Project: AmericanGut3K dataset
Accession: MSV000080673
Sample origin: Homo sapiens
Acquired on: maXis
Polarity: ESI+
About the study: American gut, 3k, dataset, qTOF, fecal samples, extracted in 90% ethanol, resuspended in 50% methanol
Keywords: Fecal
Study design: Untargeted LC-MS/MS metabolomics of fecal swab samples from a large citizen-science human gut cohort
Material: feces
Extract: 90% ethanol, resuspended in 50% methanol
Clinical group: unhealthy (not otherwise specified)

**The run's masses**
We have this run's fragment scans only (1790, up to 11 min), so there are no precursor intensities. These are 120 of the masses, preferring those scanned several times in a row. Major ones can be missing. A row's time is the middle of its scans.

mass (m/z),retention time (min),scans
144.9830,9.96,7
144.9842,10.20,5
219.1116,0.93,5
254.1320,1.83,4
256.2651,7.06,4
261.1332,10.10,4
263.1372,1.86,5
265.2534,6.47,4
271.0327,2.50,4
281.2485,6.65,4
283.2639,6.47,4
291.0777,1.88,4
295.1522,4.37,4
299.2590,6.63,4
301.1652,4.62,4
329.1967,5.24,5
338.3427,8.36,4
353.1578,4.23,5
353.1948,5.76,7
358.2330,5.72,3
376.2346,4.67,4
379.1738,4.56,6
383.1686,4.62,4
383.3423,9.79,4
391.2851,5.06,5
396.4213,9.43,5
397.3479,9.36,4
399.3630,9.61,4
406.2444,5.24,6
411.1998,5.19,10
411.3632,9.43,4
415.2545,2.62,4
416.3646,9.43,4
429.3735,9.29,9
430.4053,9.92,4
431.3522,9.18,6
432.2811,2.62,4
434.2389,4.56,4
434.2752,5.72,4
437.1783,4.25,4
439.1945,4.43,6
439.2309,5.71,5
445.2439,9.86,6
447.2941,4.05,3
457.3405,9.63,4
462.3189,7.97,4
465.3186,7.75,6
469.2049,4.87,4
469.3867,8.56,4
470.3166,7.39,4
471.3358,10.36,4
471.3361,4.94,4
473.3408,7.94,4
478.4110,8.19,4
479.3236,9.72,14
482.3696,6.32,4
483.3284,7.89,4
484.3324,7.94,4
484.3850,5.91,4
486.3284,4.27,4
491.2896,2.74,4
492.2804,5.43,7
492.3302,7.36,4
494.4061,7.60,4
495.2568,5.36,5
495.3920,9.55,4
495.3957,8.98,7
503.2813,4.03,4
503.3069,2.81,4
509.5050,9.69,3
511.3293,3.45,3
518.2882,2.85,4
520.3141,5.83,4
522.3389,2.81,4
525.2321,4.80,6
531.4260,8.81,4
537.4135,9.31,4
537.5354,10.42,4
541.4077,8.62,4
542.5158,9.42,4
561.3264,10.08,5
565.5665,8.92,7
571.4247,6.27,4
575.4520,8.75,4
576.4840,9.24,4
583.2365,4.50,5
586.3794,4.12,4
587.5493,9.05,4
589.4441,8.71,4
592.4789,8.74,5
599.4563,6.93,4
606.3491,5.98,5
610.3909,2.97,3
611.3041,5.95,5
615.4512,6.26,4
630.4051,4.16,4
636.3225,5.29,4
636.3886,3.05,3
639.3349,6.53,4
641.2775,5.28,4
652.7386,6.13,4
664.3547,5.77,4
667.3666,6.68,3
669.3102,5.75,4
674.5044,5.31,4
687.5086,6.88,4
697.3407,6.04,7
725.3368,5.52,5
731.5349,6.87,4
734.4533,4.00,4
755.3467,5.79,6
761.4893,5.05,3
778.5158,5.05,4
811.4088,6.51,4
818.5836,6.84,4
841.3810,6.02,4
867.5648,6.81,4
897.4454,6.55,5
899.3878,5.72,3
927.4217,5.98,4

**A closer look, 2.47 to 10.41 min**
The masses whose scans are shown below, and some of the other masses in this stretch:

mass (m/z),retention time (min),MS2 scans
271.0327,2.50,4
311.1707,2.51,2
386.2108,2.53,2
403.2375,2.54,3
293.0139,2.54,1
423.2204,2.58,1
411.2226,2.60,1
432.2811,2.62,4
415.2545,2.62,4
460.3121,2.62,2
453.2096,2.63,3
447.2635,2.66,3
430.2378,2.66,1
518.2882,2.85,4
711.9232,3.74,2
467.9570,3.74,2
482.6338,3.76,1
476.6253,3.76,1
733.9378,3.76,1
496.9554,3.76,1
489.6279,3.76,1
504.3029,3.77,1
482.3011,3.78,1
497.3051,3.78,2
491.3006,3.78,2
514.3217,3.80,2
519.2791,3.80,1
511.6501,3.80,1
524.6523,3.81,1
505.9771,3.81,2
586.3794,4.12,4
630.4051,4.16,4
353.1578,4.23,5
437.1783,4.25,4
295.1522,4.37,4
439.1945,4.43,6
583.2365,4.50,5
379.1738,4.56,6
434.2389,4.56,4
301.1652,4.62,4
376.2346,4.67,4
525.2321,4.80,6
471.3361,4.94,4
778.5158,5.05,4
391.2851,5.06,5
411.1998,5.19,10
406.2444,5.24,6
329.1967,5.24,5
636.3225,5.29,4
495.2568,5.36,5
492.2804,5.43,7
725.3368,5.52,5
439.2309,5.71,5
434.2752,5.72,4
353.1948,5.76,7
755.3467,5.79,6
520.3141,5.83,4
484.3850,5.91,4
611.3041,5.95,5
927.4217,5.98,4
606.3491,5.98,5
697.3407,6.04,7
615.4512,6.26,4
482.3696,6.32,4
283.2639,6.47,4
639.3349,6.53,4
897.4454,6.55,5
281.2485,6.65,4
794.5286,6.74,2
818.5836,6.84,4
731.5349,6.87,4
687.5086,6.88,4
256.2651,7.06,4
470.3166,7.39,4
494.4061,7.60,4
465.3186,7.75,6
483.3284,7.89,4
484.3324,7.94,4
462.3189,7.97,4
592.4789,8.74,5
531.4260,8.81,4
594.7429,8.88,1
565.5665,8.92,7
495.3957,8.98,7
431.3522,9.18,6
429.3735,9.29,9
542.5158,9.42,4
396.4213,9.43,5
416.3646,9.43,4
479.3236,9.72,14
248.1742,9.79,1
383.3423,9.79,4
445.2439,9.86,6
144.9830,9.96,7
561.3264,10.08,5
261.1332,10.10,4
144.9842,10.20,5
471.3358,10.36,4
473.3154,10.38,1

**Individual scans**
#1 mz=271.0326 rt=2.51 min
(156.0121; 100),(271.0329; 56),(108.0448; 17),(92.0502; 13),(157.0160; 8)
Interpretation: Neutral formula C9H10N4O2S2 ([M+H]+); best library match sulfamethizole, SMILES Nc1ccc(S(=O)(=O)Nc2nnc(C)s2)cc1. Compound class: Benzenoids > Benzene and substituted derivatives.
Peaks: 271.0329: C9H11N4O2S2+ precursor | 156.0121: C6H6NO2S+ (*S(=O)(=O)c1ccc(N)cc1) | 108.0448: C6H6NO+ (loss of C3H5N3OS2) | 92.0502: C6H6N+ (*c1ccc(N)cc1)

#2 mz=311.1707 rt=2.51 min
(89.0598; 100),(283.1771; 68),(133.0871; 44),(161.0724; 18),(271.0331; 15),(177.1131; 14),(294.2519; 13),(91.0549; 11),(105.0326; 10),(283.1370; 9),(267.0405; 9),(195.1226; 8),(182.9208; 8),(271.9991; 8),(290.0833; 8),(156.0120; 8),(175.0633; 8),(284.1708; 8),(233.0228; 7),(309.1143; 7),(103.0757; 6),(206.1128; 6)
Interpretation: Best ion formula, uncertain: C13H27O8+.

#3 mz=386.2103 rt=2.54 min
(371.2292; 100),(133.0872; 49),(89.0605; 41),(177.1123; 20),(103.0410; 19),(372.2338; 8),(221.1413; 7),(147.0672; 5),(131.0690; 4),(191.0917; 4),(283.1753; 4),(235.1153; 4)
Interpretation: Probably not a sample metabolite as such: magnesium adduct ion, MgC13H34N2O9+.

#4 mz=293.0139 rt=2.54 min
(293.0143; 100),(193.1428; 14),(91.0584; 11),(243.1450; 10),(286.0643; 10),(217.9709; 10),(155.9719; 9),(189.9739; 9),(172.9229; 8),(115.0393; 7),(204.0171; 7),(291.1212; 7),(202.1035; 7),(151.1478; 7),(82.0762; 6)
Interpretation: Elutes with scan 1, and together they fit one molecule, C9H10N4O2S2, as [M+H]+ there and [M+Na]+ here. The ion is then C9H10N4NaO2S2+.

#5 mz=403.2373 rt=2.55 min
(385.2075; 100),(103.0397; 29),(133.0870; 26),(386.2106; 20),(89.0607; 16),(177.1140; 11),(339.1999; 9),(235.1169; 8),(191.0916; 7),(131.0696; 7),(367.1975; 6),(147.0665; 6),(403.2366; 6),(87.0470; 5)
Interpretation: Probably not a sample metabolite as such: magnesium adduct ion, MgC14H36N4O6Na+.

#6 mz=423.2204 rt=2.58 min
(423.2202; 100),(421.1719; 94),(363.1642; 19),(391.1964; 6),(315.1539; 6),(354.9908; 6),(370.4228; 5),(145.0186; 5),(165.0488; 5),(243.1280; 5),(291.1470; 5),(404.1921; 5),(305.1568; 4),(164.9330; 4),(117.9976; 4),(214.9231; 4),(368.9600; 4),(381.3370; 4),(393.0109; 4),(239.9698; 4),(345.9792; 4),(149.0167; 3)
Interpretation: C26H32ClN2O+; most likely C26H31ClN2O as [M+H]+. No structure assigned.

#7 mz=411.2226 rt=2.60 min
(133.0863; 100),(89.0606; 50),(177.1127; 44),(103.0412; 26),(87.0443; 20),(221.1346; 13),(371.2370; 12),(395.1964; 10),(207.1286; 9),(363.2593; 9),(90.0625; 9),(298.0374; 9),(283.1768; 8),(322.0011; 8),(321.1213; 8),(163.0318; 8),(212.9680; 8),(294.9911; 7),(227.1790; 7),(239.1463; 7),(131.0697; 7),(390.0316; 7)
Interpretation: Best ion formula, uncertain: C18H35O10+.
Peaks: 227.1790: C17H23+ | 131.0697: C6H11O3+ | 87.0443: C4H7O2+

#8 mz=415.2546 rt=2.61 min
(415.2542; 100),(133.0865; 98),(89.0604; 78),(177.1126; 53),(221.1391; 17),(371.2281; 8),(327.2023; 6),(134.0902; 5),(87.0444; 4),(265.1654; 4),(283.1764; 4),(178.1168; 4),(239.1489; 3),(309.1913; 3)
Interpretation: C18H38O10, seen as [M+H]+. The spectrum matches Nonaethylene glycol, OCCOCCOCCOCCOCCOCCOCCOCCOCCO (MSI level 2). Class: Organic oxygen compounds / Organooxygen compounds.
Peaks: 415.2542: C18H39O10+ precursor | 371.2281: C16H35O9+ (loss of C2H4O) | 327.2023: C14H31O8+ (*OCCOCCOCCOCCOCCOCCOCCO) | 309.1913: C14H29O7+ (*CCOCCOCCOCCOCCOCCOCCO) | 283.1764: C12H27O7+ (*OCCOCCOCCOCCOCCOCCO) | 265.1654: C12H25O6+ (*CCOCCOCCOCCOCCOCCO) | 239.1489: C10H23O6+ (*OCCOCCOCCOCCOCCO) | 221.1391: C10H21O5+ (*CCOCCOCCOCCOCCO) | 89.0604: C4H9O2+ (*CCOCCO) | 87.0444: C4H7O2+

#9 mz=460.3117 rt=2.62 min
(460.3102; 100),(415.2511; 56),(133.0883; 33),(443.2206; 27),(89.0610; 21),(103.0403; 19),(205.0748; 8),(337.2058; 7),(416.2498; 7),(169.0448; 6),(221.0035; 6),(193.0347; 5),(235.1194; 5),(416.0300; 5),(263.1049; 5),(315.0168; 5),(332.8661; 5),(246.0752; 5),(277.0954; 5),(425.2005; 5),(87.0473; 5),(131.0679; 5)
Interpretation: Best ion formula, uncertain: C20H46NO10+. Class: Organooxygen compounds. This scan alone may not settle the call.
Peaks: 460.3102: C20H46NO10+ precursor | 416.2498: C17H38NO10+ (loss of C3H8) | 415.2511: C18H39O10+ (loss of C2H7N) | 193.0347: C6H9O7+

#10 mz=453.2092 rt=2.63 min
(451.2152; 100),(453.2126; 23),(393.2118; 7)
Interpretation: Elutes with scan 8, and the two masses fit one molecule, C18H38O10, as [M+H]+ there and [M+K]+ here. The ion is then C18H38KO10+.

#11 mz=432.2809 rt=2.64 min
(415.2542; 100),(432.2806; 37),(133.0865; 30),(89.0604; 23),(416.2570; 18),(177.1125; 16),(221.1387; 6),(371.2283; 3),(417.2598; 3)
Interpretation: Elutes with scan 8, and the two masses fit one molecule, C18H38O10, as [M+H]+ there and [M+NH4]+ here. [M+NH4]+ of C18H38O10, probably Nonaethylene glycol, OCCOCCOCCOCCOCCOCCOCCOCCOCCO. Class: Organooxygen compounds.
Possible structures for C18H38O10 [M+NH4]+ (probability): 87% Nonaethylene glycol, OCCOCCOCCOCCOCCOCCOCCOCCOCCO | 13% something else
Peaks: 432.2806: C18H42NO10+ precursor | 415.2542: C18H39O10+ (loss of NH3) | 221.1387: C10H21O5+ (*CCOCCOCCOCCOCCO) | 89.0604: C4H9O2+ (*CCOCCO)

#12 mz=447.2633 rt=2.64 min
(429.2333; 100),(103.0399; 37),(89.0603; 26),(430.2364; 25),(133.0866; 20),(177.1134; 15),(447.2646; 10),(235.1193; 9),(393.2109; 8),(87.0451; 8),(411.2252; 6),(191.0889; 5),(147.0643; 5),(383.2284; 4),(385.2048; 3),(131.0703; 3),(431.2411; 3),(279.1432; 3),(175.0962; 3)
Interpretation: Low-mass fragments fit 89.0603 C4H9O2+. Possible markers: 89.0603 (polyethylene glycol unit). No formula scored well. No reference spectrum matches.

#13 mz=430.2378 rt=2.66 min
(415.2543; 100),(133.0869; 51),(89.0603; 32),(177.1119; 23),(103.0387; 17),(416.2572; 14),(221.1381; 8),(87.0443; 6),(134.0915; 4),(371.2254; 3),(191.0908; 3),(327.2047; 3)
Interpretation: Low-mass fragments fit 103.0387 C4H7O3+, 89.0603 C4H9O2+, 87.0443 C4H7O2+. Possible markers: 89.0603 (polyethylene glycol unit). No formula scored well. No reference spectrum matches.

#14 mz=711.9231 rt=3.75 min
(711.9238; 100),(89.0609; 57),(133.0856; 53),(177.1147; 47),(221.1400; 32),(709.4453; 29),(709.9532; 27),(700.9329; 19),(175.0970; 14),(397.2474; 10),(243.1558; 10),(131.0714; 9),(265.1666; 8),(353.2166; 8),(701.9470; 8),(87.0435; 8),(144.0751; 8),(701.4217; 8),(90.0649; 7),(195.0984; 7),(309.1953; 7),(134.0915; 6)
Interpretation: Low-mass fragments fit 87.0435 C4H7O2+. No formula scored well. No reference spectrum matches.

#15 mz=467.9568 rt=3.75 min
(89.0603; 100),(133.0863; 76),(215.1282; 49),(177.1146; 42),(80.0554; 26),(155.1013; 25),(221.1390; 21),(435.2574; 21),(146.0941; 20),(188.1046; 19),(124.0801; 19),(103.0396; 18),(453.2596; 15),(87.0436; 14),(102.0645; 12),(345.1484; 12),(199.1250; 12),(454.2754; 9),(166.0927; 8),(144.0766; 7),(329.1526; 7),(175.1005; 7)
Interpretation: Low-mass fragments fit 103.0396 C4H7O3+, 89.0603 C4H9O2+, 87.0436 C4H7O2+. Possible markers: 89.0603 (polyethylene glycol unit). No formula scored well. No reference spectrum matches.

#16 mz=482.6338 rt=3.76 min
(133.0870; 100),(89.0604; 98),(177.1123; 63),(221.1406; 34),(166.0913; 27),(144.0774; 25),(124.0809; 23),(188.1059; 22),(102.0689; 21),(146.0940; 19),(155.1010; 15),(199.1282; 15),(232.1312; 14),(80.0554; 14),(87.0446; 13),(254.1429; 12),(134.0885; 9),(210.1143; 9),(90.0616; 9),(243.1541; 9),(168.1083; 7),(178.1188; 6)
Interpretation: Low-mass fragments fit 89.0604 C4H9O2+, 87.0446 C4H7O2+. Possible markers: 89.0604 (polyethylene glycol unit). No formula scored well. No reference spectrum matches.

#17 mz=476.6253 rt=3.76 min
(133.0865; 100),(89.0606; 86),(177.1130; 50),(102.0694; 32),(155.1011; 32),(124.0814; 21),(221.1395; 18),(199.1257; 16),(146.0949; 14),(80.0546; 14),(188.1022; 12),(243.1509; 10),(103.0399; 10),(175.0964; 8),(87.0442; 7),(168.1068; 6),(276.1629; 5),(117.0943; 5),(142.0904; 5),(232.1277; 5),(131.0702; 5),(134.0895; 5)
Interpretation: Low-mass fragments fit 87.0442 C4H7O2+. No formula scored well. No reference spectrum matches.

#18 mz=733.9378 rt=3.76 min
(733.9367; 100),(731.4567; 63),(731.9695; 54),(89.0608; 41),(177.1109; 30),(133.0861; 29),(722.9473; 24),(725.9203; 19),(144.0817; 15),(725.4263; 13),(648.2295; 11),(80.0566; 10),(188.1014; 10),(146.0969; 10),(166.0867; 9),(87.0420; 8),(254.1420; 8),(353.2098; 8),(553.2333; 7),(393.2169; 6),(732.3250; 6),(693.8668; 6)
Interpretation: Low-mass fragments fit 166.0867 C9H12NO2+, 146.0969 C10H12N+. No formula scored well. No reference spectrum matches.

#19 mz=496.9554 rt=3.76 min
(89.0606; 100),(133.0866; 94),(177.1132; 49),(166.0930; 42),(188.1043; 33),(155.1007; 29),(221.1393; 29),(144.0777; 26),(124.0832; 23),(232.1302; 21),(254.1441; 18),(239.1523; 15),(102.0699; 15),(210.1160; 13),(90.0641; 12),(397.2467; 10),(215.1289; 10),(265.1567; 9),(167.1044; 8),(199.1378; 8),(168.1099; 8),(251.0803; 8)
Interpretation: Low-mass fragments fit 89.0606 C4H9O2+. Possible markers: 89.0606 (polyethylene glycol unit). No formula scored well. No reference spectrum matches.

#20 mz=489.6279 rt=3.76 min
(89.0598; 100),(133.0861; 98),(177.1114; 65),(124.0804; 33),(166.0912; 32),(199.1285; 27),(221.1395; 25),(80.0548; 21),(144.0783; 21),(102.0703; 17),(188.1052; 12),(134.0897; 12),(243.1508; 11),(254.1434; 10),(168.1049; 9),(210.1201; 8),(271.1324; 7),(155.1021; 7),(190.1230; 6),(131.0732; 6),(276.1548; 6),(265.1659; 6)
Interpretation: Low-mass fragments fit 89.0598 C4H9O2+. Possible markers: 89.0598 (polyethylene glycol unit). No formula scored well. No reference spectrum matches.

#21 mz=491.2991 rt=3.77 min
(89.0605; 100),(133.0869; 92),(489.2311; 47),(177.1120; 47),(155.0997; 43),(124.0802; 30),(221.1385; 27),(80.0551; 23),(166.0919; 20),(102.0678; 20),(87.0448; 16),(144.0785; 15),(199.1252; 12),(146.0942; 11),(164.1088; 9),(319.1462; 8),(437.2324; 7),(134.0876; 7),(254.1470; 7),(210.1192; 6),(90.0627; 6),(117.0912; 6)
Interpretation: Best ion formula, uncertain: C28H43O7+. This scan alone may not settle the call.

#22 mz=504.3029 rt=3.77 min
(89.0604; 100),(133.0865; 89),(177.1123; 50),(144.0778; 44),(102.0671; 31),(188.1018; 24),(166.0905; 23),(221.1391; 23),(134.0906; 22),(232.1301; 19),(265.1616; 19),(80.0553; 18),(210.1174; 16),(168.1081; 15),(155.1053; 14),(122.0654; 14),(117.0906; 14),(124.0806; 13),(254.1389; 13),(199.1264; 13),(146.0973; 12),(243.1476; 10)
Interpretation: Composition C21H46NO12+; not identified further. This scan alone may not settle the call.
Peaks: 254.1389: C13H20NO4+ | 221.1391: C10H21O5+ | 155.1053: C9H15O2+ | 117.0906: C6H13O2+ | 89.0604: C4H9O2+

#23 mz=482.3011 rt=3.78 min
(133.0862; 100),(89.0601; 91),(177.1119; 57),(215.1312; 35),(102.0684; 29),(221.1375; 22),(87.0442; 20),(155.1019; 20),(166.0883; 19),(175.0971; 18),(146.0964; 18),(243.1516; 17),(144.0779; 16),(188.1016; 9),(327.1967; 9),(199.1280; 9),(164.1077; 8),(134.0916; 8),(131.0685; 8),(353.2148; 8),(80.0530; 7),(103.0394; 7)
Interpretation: Low-mass fragments fit 164.1077 C10H14NO+, 146.0964 C10H12N+, 103.0394 C4H7O3+, 89.0601 C4H9O2+, 87.0442 C4H7O2+. Possible markers: 89.0601 (polyethylene glycol unit). No formula scored well. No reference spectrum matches.

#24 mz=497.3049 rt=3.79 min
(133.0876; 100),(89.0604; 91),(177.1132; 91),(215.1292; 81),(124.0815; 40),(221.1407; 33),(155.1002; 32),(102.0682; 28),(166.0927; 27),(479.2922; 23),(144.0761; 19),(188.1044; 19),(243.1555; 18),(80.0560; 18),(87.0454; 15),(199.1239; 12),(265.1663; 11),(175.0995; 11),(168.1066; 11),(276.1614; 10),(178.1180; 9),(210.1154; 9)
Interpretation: Losses from the precursor: H2O to 479.2922. Low-mass fragments fit 144.0761 C5H10N3O2+, 89.0604 C4H9O2+. Possible markers: 89.0604 (polyethylene glycol unit). No formula scored well. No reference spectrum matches.

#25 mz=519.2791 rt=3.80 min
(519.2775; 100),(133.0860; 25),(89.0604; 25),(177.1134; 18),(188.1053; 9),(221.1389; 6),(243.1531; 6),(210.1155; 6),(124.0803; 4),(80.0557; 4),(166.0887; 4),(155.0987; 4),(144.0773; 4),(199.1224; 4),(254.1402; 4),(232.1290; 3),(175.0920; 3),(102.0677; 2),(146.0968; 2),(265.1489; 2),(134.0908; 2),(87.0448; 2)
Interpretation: Best ion formula, uncertain: C25H43O11+. This scan alone may not settle the call.

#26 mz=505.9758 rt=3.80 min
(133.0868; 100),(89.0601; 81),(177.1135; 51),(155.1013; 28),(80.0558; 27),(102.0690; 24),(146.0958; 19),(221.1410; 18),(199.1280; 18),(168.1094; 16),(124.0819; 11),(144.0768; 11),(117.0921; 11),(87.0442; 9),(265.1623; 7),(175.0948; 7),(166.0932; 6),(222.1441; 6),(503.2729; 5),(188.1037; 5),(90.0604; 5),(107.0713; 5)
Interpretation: Low-mass fragments fit 146.0958 C10H12N+, 89.0601 C4H9O2+, 87.0442 C4H7O2+. Possible markers: 89.0601 (polyethylene glycol unit). No formula scored well. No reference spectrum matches.

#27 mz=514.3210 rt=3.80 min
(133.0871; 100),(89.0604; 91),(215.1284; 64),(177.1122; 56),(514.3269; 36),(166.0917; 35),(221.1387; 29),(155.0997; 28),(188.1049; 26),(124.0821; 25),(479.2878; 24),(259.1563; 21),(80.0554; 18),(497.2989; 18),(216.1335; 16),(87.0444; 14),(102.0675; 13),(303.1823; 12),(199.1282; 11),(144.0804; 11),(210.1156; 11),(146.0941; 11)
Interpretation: Composition C23H48NO11+; not identified further.
Peaks: 514.3269: C23H48NO11+ precursor | 259.1563: C16H21NO2+• | 221.1387: C10H21O5+ | 215.1284: C11H19O4+ | 89.0604: C4H9O2+ | 87.0444: C4H7O2+

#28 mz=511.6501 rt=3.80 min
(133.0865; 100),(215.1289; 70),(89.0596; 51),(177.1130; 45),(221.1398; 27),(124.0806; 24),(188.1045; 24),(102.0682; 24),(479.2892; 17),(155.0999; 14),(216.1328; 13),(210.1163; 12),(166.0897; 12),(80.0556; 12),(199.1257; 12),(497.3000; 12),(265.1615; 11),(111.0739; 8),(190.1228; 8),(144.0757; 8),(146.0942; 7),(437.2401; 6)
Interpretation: Low-mass fragments fit 144.0757 C5H10N3O2+, 89.0596 C4H9O2+. Possible markers: 89.0596 (polyethylene glycol unit). No formula scored well. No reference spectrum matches.

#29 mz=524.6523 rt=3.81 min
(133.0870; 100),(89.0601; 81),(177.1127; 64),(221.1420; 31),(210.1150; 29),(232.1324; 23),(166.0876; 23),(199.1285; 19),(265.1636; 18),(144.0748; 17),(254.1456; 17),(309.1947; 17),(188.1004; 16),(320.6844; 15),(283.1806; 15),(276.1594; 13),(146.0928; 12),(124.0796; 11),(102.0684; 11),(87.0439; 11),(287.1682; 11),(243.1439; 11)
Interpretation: Low-mass fragments fit 89.0601 C4H9O2+, 87.0439 C4H7O2+. Possible markers: 89.0601 (polyethylene glycol unit). No formula scored well. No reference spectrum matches.

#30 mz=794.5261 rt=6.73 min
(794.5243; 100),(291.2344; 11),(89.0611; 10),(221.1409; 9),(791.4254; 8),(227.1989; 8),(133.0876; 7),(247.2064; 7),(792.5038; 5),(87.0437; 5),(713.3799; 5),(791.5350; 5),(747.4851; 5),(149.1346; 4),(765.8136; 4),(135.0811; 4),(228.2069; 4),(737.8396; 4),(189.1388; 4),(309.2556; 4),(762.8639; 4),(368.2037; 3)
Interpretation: Low-mass fragments fit 135.0811 C9H11O+, 87.0437 C4H7O2+. No formula scored well. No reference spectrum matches.

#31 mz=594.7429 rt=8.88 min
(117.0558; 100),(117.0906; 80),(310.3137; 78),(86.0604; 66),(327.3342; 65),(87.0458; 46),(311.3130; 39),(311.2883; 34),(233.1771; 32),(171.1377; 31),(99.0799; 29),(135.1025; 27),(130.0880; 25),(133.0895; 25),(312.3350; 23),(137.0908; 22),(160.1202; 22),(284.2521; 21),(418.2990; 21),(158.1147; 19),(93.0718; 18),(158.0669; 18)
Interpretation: Low-mass fragments fit 86.0604 C4H8NO+. No formula scored well. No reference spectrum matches.

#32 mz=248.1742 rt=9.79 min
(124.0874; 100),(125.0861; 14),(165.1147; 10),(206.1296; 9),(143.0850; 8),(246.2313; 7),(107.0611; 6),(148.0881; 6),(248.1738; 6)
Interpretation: Best ion formula, uncertain: C16H23O2+. The selected precursor is its M+1 isotope peak.

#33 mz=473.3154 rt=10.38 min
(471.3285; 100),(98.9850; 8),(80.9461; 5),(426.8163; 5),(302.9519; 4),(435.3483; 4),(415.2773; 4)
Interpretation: Best ion formula, uncertain: C24H51KO4P+. This ion alone may not settle the call. Much of the strong signal is not assigned to this ion.

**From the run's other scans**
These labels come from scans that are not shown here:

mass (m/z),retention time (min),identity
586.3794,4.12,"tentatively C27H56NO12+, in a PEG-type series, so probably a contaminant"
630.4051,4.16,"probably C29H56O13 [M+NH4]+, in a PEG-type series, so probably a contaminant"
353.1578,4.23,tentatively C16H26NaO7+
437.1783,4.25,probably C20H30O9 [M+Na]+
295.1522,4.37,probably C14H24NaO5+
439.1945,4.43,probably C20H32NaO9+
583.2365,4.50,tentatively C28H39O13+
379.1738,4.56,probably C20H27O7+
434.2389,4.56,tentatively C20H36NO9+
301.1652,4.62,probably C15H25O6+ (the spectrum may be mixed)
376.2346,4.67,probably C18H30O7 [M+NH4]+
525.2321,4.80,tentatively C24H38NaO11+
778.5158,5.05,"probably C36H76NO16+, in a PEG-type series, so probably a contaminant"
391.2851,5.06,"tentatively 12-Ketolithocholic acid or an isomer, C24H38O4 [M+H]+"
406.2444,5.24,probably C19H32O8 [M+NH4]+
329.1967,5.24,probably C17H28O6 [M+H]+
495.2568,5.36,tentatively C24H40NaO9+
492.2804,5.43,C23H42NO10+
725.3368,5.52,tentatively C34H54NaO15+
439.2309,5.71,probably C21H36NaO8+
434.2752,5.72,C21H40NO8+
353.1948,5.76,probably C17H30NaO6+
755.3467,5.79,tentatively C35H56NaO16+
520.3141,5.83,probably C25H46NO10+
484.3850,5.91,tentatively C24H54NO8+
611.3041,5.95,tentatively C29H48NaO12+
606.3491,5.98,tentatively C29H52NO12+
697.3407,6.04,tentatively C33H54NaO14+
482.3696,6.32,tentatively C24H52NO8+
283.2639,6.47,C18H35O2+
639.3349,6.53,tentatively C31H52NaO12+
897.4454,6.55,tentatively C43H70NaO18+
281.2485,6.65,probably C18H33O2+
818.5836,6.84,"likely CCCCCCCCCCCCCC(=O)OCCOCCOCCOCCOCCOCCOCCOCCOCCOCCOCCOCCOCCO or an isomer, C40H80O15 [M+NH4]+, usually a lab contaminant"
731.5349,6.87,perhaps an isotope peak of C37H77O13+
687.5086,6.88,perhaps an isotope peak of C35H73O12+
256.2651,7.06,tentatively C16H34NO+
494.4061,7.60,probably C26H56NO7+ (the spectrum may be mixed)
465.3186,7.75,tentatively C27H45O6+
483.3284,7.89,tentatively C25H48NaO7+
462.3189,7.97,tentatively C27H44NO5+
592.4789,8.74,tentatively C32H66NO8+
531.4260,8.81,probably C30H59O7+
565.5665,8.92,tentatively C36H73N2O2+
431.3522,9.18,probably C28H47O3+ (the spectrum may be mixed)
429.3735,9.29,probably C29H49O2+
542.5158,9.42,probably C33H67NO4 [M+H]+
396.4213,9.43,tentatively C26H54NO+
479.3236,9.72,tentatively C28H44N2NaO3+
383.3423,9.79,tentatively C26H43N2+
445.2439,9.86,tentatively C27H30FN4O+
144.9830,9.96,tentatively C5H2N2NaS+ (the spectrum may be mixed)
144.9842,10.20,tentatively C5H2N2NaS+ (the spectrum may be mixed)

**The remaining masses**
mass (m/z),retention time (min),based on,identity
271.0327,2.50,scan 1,"putatively sulfamethizole, C9H10N4O2S2 [M+H]+, often an added standard"
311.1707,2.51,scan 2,tentatively C13H27O8+
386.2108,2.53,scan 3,"probably a magnesium adduct ion, in a PEG-type series, so probably a contaminant"
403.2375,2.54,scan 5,probably a magnesium adduct ion
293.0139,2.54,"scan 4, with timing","probably [M+Na]+ of the molecule that gives 271.0327 (putatively sulfamethizole), often an added standard"
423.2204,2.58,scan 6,probably C26H31ClN2O [M+H]+
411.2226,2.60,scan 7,tentatively C18H35O10+
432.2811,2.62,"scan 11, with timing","probably [M+NH4]+ of the molecule that gives 415.2545 (putatively Nonaethylene glycol), usually a lab contaminant"
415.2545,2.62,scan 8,"putatively Nonaethylene glycol, C18H38O10 [M+H]+, usually a lab contaminant"
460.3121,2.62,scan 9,tentatively C20H46NO10+
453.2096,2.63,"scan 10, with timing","probably [M+K]+ of the molecule that gives 415.2545 (putatively Nonaethylene glycol), usually a lab contaminant"
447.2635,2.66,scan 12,unassigned
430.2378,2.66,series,"probably a PEG-type polymer or detergent, one of a series with steps of C2H4O"
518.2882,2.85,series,"probably a PEG-type polymer or detergent, one of a series with steps of C2H4O"
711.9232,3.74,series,"probably a PEG-type polymer or detergent, one of a series with steps of C2H4O"
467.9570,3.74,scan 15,unassigned
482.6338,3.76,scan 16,unassigned
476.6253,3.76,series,"probably a PEG-type polymer or detergent, one of a series with steps of C2H4O"
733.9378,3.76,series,"probably a PEG-type polymer or detergent, one of a series with steps of C2H4O"
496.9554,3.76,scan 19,unassigned
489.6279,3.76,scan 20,unassigned
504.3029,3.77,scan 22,probably C21H46NO12+
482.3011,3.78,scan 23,unassigned
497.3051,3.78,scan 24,unassigned
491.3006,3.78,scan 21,"tentatively C28H43O7+, in a PEG-type series, so probably a contaminant"
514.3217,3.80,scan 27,C23H48NO11+
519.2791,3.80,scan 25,tentatively C25H43O11+
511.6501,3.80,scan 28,unassigned
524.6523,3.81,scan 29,unassigned
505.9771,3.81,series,"probably a PEG-type polymer or detergent, one of a series with steps of C2H4O"
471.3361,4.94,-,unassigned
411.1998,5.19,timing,probably [M+Na]+ of the molecule that gives 406.2444 (C19H32O8)
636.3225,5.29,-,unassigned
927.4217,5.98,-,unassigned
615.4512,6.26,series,"probably a PEG-type polymer or detergent, one of a series with steps of C2H4O"
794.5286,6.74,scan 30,unassigned
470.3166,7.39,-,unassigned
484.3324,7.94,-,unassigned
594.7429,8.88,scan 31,unassigned
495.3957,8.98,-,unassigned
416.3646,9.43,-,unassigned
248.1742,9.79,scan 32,perhaps an isotope peak of C16H23O2+
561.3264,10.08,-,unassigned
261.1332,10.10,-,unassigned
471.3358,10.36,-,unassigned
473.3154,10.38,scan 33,tentatively C24H51KO4P+ (the spectrum may be mixed)

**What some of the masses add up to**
- At 2.50 min, 2 masses probably come from one molecule, putatively sulfamethizole (C9H10N4O2S2), often an added standard: 271.0327 [M+H]+ and 293.0139 [M+Na]+.
- At 2.62 min, 3 masses probably come from one molecule, putatively Nonaethylene glycol (C18H38O10), usually a lab contaminant: 415.2545 [M+H]+, 432.2811 [M+NH4]+ and 453.2096 [M+K]+.
- At 5.24 min, 2 masses probably come from one molecule, C19H32O8: 406.2444 [M+NH4]+ and 411.1998 [M+Na]+.